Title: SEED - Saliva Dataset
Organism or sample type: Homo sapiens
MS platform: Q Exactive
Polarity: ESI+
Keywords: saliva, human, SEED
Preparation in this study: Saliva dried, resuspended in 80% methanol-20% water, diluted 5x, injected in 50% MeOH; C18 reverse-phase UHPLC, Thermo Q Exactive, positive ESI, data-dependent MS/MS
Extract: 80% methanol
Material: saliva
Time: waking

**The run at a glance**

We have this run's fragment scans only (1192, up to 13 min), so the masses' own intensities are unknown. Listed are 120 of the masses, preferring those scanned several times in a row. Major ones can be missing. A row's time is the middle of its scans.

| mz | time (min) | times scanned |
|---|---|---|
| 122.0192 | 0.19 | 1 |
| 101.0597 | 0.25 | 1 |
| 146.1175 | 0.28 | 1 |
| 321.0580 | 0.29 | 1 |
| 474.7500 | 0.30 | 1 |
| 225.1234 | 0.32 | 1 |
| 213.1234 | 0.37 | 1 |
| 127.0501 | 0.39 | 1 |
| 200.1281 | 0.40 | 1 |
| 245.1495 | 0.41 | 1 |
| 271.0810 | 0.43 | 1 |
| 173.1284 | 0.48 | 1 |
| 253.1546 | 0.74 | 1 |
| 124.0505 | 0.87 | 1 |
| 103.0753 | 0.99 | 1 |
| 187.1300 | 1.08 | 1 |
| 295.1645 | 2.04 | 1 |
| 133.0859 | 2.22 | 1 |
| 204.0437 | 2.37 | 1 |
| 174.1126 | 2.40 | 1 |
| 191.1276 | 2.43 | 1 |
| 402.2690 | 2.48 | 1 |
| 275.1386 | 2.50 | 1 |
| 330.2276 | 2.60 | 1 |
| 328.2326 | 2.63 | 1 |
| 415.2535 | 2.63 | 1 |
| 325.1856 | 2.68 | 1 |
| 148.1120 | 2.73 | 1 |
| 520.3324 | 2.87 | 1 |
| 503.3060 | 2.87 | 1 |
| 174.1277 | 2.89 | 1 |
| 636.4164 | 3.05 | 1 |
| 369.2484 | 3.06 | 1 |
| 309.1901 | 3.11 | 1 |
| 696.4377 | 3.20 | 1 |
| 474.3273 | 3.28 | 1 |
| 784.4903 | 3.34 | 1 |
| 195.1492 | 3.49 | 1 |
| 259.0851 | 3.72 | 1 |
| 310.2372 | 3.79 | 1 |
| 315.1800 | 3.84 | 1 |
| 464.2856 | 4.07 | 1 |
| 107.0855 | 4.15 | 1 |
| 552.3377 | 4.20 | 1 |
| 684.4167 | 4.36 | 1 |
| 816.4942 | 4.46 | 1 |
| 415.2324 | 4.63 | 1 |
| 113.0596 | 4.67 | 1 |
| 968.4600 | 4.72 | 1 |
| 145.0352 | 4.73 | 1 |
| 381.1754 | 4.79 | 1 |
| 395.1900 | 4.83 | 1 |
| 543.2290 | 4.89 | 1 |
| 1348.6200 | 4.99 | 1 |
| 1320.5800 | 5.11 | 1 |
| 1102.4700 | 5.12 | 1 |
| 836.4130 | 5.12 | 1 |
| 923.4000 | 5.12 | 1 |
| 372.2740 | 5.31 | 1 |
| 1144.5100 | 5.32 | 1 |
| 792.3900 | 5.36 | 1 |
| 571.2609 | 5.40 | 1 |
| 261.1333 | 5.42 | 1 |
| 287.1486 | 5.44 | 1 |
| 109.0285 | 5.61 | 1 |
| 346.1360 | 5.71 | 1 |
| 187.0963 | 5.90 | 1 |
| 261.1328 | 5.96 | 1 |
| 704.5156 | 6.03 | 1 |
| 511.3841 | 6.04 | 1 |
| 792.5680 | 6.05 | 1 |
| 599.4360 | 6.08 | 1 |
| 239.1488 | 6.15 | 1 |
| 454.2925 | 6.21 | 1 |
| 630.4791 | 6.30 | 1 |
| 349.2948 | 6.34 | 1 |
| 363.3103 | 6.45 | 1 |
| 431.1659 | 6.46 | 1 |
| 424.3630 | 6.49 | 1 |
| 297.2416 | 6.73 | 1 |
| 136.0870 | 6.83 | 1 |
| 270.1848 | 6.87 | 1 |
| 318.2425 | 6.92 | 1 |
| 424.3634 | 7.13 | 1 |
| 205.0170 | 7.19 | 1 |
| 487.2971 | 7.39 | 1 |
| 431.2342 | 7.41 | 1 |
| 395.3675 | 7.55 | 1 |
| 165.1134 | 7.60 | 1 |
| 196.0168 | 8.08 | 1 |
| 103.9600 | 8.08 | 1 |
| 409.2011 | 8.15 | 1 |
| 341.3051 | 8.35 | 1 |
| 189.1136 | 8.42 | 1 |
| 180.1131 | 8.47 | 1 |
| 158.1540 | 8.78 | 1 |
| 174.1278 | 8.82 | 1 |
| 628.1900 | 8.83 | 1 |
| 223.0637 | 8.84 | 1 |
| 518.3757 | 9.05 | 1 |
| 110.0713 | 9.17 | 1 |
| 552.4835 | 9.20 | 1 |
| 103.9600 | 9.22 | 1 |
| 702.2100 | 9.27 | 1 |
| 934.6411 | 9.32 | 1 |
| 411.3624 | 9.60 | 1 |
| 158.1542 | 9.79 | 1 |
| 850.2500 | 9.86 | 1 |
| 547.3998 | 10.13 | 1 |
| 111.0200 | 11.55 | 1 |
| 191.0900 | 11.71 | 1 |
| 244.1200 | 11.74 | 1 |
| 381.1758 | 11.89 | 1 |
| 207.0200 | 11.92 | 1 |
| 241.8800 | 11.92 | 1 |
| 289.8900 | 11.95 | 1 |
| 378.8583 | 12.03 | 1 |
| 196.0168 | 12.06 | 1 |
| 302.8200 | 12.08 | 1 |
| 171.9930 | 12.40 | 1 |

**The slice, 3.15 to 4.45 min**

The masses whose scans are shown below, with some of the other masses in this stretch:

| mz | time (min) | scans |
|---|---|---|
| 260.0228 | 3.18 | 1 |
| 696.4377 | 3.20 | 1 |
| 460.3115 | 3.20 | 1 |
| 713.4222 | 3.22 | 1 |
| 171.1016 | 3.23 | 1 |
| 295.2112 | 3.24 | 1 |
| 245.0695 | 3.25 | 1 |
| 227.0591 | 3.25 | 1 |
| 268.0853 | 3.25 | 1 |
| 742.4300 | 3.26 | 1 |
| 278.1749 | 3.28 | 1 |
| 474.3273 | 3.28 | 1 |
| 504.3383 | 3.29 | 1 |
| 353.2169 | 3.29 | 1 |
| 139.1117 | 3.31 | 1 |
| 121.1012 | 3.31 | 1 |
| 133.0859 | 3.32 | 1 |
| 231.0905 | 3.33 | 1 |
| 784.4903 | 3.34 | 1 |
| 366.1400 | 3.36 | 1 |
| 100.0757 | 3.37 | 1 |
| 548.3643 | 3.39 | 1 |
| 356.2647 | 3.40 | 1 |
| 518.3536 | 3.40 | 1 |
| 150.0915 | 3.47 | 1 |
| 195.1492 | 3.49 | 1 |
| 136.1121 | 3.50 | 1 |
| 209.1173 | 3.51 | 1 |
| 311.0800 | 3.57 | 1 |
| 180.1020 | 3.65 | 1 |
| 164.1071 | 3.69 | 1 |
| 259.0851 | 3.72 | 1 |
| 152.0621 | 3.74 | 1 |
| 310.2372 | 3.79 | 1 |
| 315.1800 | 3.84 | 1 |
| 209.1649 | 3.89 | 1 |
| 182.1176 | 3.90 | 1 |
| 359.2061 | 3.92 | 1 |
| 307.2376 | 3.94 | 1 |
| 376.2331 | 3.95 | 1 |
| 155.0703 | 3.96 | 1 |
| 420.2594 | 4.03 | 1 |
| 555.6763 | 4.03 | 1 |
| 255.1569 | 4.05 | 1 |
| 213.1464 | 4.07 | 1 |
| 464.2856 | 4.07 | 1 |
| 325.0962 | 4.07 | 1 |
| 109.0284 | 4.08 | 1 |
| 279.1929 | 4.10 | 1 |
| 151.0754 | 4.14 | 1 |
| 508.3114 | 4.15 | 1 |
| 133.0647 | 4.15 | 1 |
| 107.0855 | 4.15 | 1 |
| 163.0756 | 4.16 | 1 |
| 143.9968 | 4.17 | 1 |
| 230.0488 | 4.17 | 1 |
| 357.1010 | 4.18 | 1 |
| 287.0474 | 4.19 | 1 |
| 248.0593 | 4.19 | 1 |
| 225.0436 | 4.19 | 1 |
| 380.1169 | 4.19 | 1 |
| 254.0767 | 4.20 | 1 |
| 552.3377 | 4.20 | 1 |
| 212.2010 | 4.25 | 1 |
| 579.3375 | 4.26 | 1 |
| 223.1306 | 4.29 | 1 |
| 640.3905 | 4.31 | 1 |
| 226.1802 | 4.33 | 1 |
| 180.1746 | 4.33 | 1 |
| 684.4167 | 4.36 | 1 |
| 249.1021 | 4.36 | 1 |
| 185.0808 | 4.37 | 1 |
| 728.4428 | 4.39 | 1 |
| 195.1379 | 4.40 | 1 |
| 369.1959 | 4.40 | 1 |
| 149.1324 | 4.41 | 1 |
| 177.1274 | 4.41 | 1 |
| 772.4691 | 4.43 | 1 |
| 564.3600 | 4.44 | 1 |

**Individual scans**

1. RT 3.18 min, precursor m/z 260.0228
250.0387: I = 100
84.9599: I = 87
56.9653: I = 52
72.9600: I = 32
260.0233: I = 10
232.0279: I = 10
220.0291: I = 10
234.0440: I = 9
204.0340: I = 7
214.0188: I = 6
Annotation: Probably not a sample metabolite as such: calcium adduct ion, CaC11H10NO4+.

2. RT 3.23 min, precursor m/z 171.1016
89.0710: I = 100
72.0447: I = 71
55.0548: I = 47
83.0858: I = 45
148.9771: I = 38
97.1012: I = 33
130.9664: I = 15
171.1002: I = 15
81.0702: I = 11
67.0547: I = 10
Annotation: Composition C9H15O3+; not identified further. A better scan would help confirm this.

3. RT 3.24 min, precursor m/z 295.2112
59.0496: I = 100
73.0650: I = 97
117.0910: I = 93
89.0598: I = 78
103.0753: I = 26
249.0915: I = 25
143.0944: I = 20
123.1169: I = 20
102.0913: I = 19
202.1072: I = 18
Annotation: Likely formula C14H30O6 ([M+H]+, ion C14H31O6+). Class: Organooxygen compounds.
Candidates for C14H30O6 [M+H]+, with the chance of each: 3,6,9,12,15,18-Hexaoxaicosane, CCOCCOCCOCCOCCOCCOCC (10%); not listed (90%)

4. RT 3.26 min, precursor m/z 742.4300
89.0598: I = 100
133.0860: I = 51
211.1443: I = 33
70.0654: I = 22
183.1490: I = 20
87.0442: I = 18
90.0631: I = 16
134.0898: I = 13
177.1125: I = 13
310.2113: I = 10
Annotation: Low-mass fragments fit 133.0860 C6H13O3+, 89.0598 C4H9O2+, 87.0442 C4H7O2+, 70.0654 C4H8N+. Often a marker: 133.0860 (polyethylene glycol unit), 89.0598 (polyethylene glycol unit), 70.0654 (proline immonium); isomers are possible.

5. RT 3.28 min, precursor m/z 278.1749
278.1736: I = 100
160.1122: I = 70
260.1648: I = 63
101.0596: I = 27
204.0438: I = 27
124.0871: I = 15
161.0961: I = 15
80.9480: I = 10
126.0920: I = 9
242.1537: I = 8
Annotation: Likely formula C16H23NO3 ([M+H]+, ion C16H24NO3+). Class: Organooxygen compounds.

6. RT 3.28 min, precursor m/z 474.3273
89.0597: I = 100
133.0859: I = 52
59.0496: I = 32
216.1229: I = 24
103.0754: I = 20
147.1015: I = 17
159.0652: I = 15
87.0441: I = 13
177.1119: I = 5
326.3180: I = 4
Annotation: Composition C21H48NO10+; not identified further. Class: Organooxygen compounds.

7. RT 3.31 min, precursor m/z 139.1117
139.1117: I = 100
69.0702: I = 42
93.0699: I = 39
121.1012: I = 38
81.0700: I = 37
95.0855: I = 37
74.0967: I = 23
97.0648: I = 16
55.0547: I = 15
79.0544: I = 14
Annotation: Composition C9H15O+; not identified further.

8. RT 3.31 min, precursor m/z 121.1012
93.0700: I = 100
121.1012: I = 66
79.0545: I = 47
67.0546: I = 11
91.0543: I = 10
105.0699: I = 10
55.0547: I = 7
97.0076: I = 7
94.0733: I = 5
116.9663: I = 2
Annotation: Composition C9H13+; not identified further.

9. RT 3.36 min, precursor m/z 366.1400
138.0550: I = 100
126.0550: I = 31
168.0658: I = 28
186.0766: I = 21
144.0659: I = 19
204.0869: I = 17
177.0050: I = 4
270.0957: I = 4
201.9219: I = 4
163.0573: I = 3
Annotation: C14H25NO11, seen as [M+H-H2O]+. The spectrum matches Gal.beta.1-4GlcNAc, CC(=O)NC1C(O)OC(CO)C(OC2OC(CO)C(O)C(O)C2O)C1O (MSI level 2). Ambiguous: Glycan Lacto-N-biose (CC(=O)NC1C(O)OC(CO)C(O)C1OC1OC(CO)C(O)C(O)C1O) fits too. Class: Organooxygen compounds.

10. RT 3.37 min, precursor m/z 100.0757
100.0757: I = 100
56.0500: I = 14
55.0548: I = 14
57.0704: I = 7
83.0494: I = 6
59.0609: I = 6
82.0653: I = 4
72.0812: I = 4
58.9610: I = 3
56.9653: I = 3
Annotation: Composition C5H10NO+; not identified further.

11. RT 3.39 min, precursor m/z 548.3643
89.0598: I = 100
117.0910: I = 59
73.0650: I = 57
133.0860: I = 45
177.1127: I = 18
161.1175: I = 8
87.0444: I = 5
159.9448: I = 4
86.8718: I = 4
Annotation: Likely formula C24H50O12 ([M+NH4]+, ion C24H54NO12+). Class: Organooxygen compounds.
Candidates for C24H50O12 [M+NH4]+, with the chance of each: CCOCCOCCOCCOCCOCCOCCOCCOCCOCCOCCOCCO (in silico) (20%); CCC(O)COCCOCCOCCOCCOCCOCCOCCOCCOCCOCCO (3%); not listed (77%)

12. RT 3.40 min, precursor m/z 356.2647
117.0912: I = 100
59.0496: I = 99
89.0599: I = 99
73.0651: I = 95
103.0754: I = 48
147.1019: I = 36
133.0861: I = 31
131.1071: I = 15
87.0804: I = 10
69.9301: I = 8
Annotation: Likely formula C16H34O7 ([M+NH4]+, ion C16H38NO7+). Class: Organooxygen compounds.

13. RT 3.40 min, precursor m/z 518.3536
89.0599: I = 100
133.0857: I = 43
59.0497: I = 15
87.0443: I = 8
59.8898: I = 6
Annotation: Likely formula C23H48O11 ([M+NH4]+, ion C23H52NO11+). Class: Organooxygen compounds.

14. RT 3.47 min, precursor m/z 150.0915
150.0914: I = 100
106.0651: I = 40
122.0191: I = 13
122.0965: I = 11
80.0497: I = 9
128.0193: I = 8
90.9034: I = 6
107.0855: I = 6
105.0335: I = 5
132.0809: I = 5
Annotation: Composition C9H12NO+; not identified further.

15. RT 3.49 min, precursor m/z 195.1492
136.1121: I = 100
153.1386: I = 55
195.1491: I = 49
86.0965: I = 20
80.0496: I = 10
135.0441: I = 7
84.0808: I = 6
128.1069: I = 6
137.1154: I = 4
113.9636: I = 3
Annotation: Composition C11H19N2O+; not identified further.

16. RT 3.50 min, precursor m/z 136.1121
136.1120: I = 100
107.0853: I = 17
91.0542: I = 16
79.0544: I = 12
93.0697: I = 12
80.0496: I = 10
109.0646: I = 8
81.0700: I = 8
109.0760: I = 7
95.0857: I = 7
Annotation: Composition C9H14N+; not identified further. Possibly formed in the source.

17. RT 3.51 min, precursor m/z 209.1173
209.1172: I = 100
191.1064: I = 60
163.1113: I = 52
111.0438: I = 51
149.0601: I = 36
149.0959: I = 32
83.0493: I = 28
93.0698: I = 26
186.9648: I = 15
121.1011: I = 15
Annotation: Composition C12H17O3+; not identified further.

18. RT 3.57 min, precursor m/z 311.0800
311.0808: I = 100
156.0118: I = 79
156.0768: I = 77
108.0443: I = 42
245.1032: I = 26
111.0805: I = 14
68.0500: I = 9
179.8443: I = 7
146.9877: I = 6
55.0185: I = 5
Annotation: Likely Sulfadimethoxine, COc1cc(NS(=O)(=O)c2ccc(N)cc2)nc(OC)n1 (C12H14N4O4S, [M+H]+). Class: Benzene and substituted derivatives.
Candidates for C12H14N4O4S [M+H]+, with the chance of each: Sulfadimethoxine, COc1cc(NS(=O)(=O)c2ccc(N)cc2)nc(OC)n1 (81%); Sulfadoxine, COc1ncnc(NS(=O)(=O)c2ccc(N)cc2)c1OC (7%); sulphamoprine, COc1cc(OC)nc(NS(=O)(=O)c2ccc(N)cc2)n1 (6%); not listed (6%)

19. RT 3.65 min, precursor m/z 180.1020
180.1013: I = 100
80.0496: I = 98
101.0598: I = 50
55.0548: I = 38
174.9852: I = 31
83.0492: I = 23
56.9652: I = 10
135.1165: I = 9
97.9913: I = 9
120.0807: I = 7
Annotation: Composition C10H14NO2+; not identified further.
Candidates for C10H14NO2 [M]+, with the chance of each: carboxybutylpyridinium, O=C(O)CCCC[n+]1ccccc1 (29%); not listed (71%)

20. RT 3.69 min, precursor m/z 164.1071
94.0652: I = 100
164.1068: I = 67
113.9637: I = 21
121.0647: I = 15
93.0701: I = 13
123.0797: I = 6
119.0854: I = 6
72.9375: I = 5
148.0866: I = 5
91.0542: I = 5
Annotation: Likely formula C10H13NO ([M+H]+, ion C10H14NO+).

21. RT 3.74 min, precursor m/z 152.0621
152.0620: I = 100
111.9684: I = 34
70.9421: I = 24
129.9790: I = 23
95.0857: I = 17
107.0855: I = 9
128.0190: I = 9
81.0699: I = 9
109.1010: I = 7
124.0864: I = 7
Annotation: Unassigned.

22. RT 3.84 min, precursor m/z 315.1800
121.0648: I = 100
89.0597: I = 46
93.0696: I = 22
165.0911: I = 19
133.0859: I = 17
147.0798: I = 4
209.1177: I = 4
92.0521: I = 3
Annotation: Composition C16H27O6+; not identified further. Class: Phenol ethers.

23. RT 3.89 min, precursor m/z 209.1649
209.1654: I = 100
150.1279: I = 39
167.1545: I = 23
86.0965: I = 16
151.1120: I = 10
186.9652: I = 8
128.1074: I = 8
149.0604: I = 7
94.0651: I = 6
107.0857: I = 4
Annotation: Likely formula C12H20N2O ([M+H]+, ion C12H21N2O+).

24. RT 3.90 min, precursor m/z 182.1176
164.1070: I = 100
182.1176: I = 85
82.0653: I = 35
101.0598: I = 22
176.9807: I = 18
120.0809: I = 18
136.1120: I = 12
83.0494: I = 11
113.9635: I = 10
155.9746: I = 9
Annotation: Likely formula C10H15NO2 ([M+H]+, ion C10H16NO2+).
Candidates for C10H15NO2 [M+H]+, with the chance of each: Cc1cccn1CCCCC(=O)O (in silico) (6%); 5-(3-methyl-1H-pyrrol-2-yl)pentanoic acid, Cc1cc[nH]c1CCCCC(=O)O (5%); 5-(3-methylpyrrol-1-yl)pentanoic acid, Cc1ccn(CCCCC(=O)O)c1 (5%); not listed (84%)

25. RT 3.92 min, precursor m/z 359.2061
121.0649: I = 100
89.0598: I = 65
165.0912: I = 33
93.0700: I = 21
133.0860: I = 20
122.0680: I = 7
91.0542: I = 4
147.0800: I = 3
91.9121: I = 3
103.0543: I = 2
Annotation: Tentatively OCCOCCOCCOCCOCCOCCOc1ccccc1 (C18H30O7, [M+H]+). Class: Phenol ethers.
Candidates for C18H30O7 [M+H]+, with the chance of each: OCCOCCOCCOCCOCCOCCOc1ccccc1 (68%); not listed (32%)

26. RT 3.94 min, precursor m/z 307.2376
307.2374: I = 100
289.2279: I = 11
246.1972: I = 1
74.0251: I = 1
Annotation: Likely formula C18H30N2O2 ([M+H]+, ion C18H31N2O2+).

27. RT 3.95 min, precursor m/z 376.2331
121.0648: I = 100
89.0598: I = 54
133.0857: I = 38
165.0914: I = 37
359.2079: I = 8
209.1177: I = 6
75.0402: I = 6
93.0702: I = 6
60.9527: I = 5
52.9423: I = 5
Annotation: Comes out with scan 25, and the two masses fit one molecule, C18H30O7, as [M+H]+ there and [M+NH4]+ here. So this ion is probably C18H34NO7+.

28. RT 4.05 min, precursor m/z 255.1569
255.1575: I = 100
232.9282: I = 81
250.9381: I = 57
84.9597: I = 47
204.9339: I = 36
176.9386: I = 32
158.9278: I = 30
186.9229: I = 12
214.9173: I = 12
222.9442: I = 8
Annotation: Reads as inorganic or metal-containing ion.

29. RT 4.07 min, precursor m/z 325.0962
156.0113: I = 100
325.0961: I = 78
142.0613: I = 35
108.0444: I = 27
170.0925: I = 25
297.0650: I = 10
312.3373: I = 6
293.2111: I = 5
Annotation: Likely formula C13H16N4O4S ([M+H]+, ion C13H17N4O4S+). Class: Benzene and substituted derivatives.
Candidates for C13H16N4O4S [M+H]+, with the chance of each: CCOc1nc(NS(=O)(=O)c2ccc(N)cc2)cc(OC)n1 (in silico) (9%); CCOc1cc(NS(=O)(=O)c2ccc(N)cc2)nc(OC)n1 (in silico) (5%); CCOc1cc(OC)nc(NS(=O)(=O)c2ccc(N)cc2)n1 (in silico) (3%); not listed (83%)

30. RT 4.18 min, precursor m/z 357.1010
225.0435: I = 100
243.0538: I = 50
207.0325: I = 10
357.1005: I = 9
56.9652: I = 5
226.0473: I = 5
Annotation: Reads as siloxane background ion.

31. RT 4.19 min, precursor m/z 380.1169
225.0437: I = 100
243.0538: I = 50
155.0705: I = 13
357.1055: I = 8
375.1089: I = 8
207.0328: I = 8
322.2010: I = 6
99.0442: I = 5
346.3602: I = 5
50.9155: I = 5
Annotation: Reads as siloxane background ion.

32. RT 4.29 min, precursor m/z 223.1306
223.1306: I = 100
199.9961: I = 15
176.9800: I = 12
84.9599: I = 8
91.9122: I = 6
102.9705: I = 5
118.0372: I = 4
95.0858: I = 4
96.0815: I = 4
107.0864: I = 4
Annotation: Reads as inorganic or metal-containing ion. A better scan would help confirm this.

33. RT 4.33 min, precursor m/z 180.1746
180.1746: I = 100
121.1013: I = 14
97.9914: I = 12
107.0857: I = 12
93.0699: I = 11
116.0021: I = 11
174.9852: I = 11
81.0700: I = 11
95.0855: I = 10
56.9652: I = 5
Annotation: Composition C12H22N+; not identified further. Possibly formed in the source.

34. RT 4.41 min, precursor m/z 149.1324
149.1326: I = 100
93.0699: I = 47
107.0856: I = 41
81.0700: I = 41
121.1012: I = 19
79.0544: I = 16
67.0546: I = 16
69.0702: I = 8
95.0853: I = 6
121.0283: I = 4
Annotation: Composition C11H17+; not identified further.

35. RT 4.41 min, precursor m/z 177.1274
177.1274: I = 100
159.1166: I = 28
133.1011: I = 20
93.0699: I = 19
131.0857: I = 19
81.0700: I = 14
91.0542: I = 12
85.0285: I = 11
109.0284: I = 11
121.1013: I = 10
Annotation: Composition C12H17O+; not identified further.

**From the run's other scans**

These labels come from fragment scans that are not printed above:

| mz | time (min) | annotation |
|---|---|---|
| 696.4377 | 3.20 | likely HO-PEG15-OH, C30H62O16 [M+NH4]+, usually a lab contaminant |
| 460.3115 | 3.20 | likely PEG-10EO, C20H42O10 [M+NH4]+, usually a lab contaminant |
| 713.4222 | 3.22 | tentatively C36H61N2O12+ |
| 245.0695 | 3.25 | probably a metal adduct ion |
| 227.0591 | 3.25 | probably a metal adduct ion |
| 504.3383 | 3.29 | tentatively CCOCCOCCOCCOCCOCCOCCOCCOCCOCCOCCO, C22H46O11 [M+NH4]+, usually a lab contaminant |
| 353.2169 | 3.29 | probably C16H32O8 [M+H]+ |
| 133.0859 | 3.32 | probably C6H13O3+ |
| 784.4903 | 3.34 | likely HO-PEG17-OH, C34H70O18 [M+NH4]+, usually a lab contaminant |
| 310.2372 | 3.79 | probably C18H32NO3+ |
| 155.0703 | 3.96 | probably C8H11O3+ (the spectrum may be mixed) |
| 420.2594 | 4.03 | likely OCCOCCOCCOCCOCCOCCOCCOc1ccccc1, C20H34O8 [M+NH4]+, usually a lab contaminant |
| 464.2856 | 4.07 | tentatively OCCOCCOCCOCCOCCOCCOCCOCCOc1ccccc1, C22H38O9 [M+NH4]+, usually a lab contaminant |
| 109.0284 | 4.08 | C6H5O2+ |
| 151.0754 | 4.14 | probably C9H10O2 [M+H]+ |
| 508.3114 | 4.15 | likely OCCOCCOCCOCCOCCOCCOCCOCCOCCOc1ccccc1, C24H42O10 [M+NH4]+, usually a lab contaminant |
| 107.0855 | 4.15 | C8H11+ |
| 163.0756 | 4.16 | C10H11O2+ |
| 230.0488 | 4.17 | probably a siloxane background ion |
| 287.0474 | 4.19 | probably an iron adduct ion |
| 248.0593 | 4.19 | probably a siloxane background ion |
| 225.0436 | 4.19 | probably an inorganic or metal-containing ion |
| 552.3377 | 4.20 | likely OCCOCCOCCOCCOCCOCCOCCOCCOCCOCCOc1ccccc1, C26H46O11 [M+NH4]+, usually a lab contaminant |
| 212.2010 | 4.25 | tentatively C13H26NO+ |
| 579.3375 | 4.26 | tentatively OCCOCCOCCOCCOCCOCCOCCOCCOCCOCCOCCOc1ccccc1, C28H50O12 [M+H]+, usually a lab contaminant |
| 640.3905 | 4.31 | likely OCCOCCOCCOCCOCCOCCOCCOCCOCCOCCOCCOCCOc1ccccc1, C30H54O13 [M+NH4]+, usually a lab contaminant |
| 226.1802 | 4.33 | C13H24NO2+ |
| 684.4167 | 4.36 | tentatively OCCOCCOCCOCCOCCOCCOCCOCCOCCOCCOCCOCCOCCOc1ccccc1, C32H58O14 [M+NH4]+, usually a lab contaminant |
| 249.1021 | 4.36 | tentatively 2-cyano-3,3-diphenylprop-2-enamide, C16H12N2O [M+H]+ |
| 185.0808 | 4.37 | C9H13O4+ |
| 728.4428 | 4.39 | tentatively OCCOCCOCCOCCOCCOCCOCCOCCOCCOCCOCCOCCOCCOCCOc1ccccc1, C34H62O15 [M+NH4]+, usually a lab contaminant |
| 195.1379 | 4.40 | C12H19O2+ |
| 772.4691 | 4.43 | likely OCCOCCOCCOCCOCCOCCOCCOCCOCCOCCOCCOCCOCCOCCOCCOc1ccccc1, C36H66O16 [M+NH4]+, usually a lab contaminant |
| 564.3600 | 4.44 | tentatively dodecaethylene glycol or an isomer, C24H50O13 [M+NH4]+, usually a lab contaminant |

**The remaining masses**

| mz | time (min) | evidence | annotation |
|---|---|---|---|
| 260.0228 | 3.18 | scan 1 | probably a calcium adduct ion |
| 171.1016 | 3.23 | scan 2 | probably C9H15O3+ |
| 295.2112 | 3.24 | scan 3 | probably C14H30O6 [M+H]+ |
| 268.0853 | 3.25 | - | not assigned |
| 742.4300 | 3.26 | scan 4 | not assigned |
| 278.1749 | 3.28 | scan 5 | probably C16H23NO3 [M+H]+ |
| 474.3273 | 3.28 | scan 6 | C21H48NO10+, in a PEG-type series, so probably a contaminant |
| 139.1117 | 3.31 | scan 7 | C9H15O+ |
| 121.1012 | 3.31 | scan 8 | C9H13+ |
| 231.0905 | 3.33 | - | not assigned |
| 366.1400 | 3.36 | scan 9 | putatively Gal.beta.1-4GlcNAc or an isomer, C14H25NO11 [M+H-H2O]+ |
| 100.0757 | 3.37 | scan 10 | C5H10NO+ |
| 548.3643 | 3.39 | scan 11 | probably C24H50O12 [M+NH4]+, in a PEG-type series, so probably a contaminant |
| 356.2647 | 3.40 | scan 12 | probably C16H34O7 [M+NH4]+ |
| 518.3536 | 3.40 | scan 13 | probably C23H48O11 [M+NH4]+, in a PEG-type series, so probably a contaminant |
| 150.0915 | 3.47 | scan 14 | C9H12NO+ |
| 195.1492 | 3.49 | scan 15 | C11H19N2O+ |
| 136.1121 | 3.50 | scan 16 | C9H14N+ |
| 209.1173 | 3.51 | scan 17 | C12H17O3+ |
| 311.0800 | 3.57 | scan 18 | likely Sulfadimethoxine, C12H14N4O4S [M+H]+, often an added standard |
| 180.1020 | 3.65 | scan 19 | C10H14NO2+ |
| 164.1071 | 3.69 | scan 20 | probably C10H13NO [M+H]+ |
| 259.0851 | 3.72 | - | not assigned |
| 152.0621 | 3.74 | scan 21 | not assigned |
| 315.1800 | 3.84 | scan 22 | C16H27O6+ |
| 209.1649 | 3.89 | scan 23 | probably C12H20N2O [M+H]+ |
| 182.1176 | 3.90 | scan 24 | probably C10H15NO2 [M+H]+ |
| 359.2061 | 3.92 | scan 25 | tentatively OCCOCCOCCOCCOCCOCCOc1ccccc1, C18H30O7 [M+H]+, usually a lab contaminant |
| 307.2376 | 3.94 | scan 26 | probably C18H30N2O2 [M+H]+ |
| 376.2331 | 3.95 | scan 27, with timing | probably [M+NH4]+ of the molecule that gives 359.2061 (tentatively OCCOCCOCCOCCOCCOCCOc1ccccc1), usually a lab contaminant |
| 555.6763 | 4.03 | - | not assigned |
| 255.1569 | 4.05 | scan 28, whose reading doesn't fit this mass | not assigned |
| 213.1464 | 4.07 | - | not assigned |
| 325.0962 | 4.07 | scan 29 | probably C13H16N4O4S [M+H]+ |
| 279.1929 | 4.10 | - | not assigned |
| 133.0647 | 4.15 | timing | probably [M+H-H2O]+ of the molecule that gives 151.0754 (C9H10O2) |
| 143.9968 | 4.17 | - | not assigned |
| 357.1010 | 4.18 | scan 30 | probably a siloxane background ion |
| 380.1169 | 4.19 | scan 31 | probably a siloxane background ion |
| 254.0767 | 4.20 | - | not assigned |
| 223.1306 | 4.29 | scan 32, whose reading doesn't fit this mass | not assigned |
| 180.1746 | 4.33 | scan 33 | C12H22N+ |
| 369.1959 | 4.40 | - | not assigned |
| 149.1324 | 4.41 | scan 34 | C11H17+ |
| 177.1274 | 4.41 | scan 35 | C12H17O+ |

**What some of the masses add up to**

- At 3.92 min, 2 masses probably come from one molecule, tentatively OCCOCCOCCOCCOCCOCCOc1ccccc1 (C18H30O7), usually a lab contaminant: 359.2061 [M+H]+ and 376.2331 [M+NH4]+.
- At 4.14 min, 2 masses probably come from one molecule, C9H10O2: 151.0754 [M+H]+ and 133.0647 [M+H-H2O]+.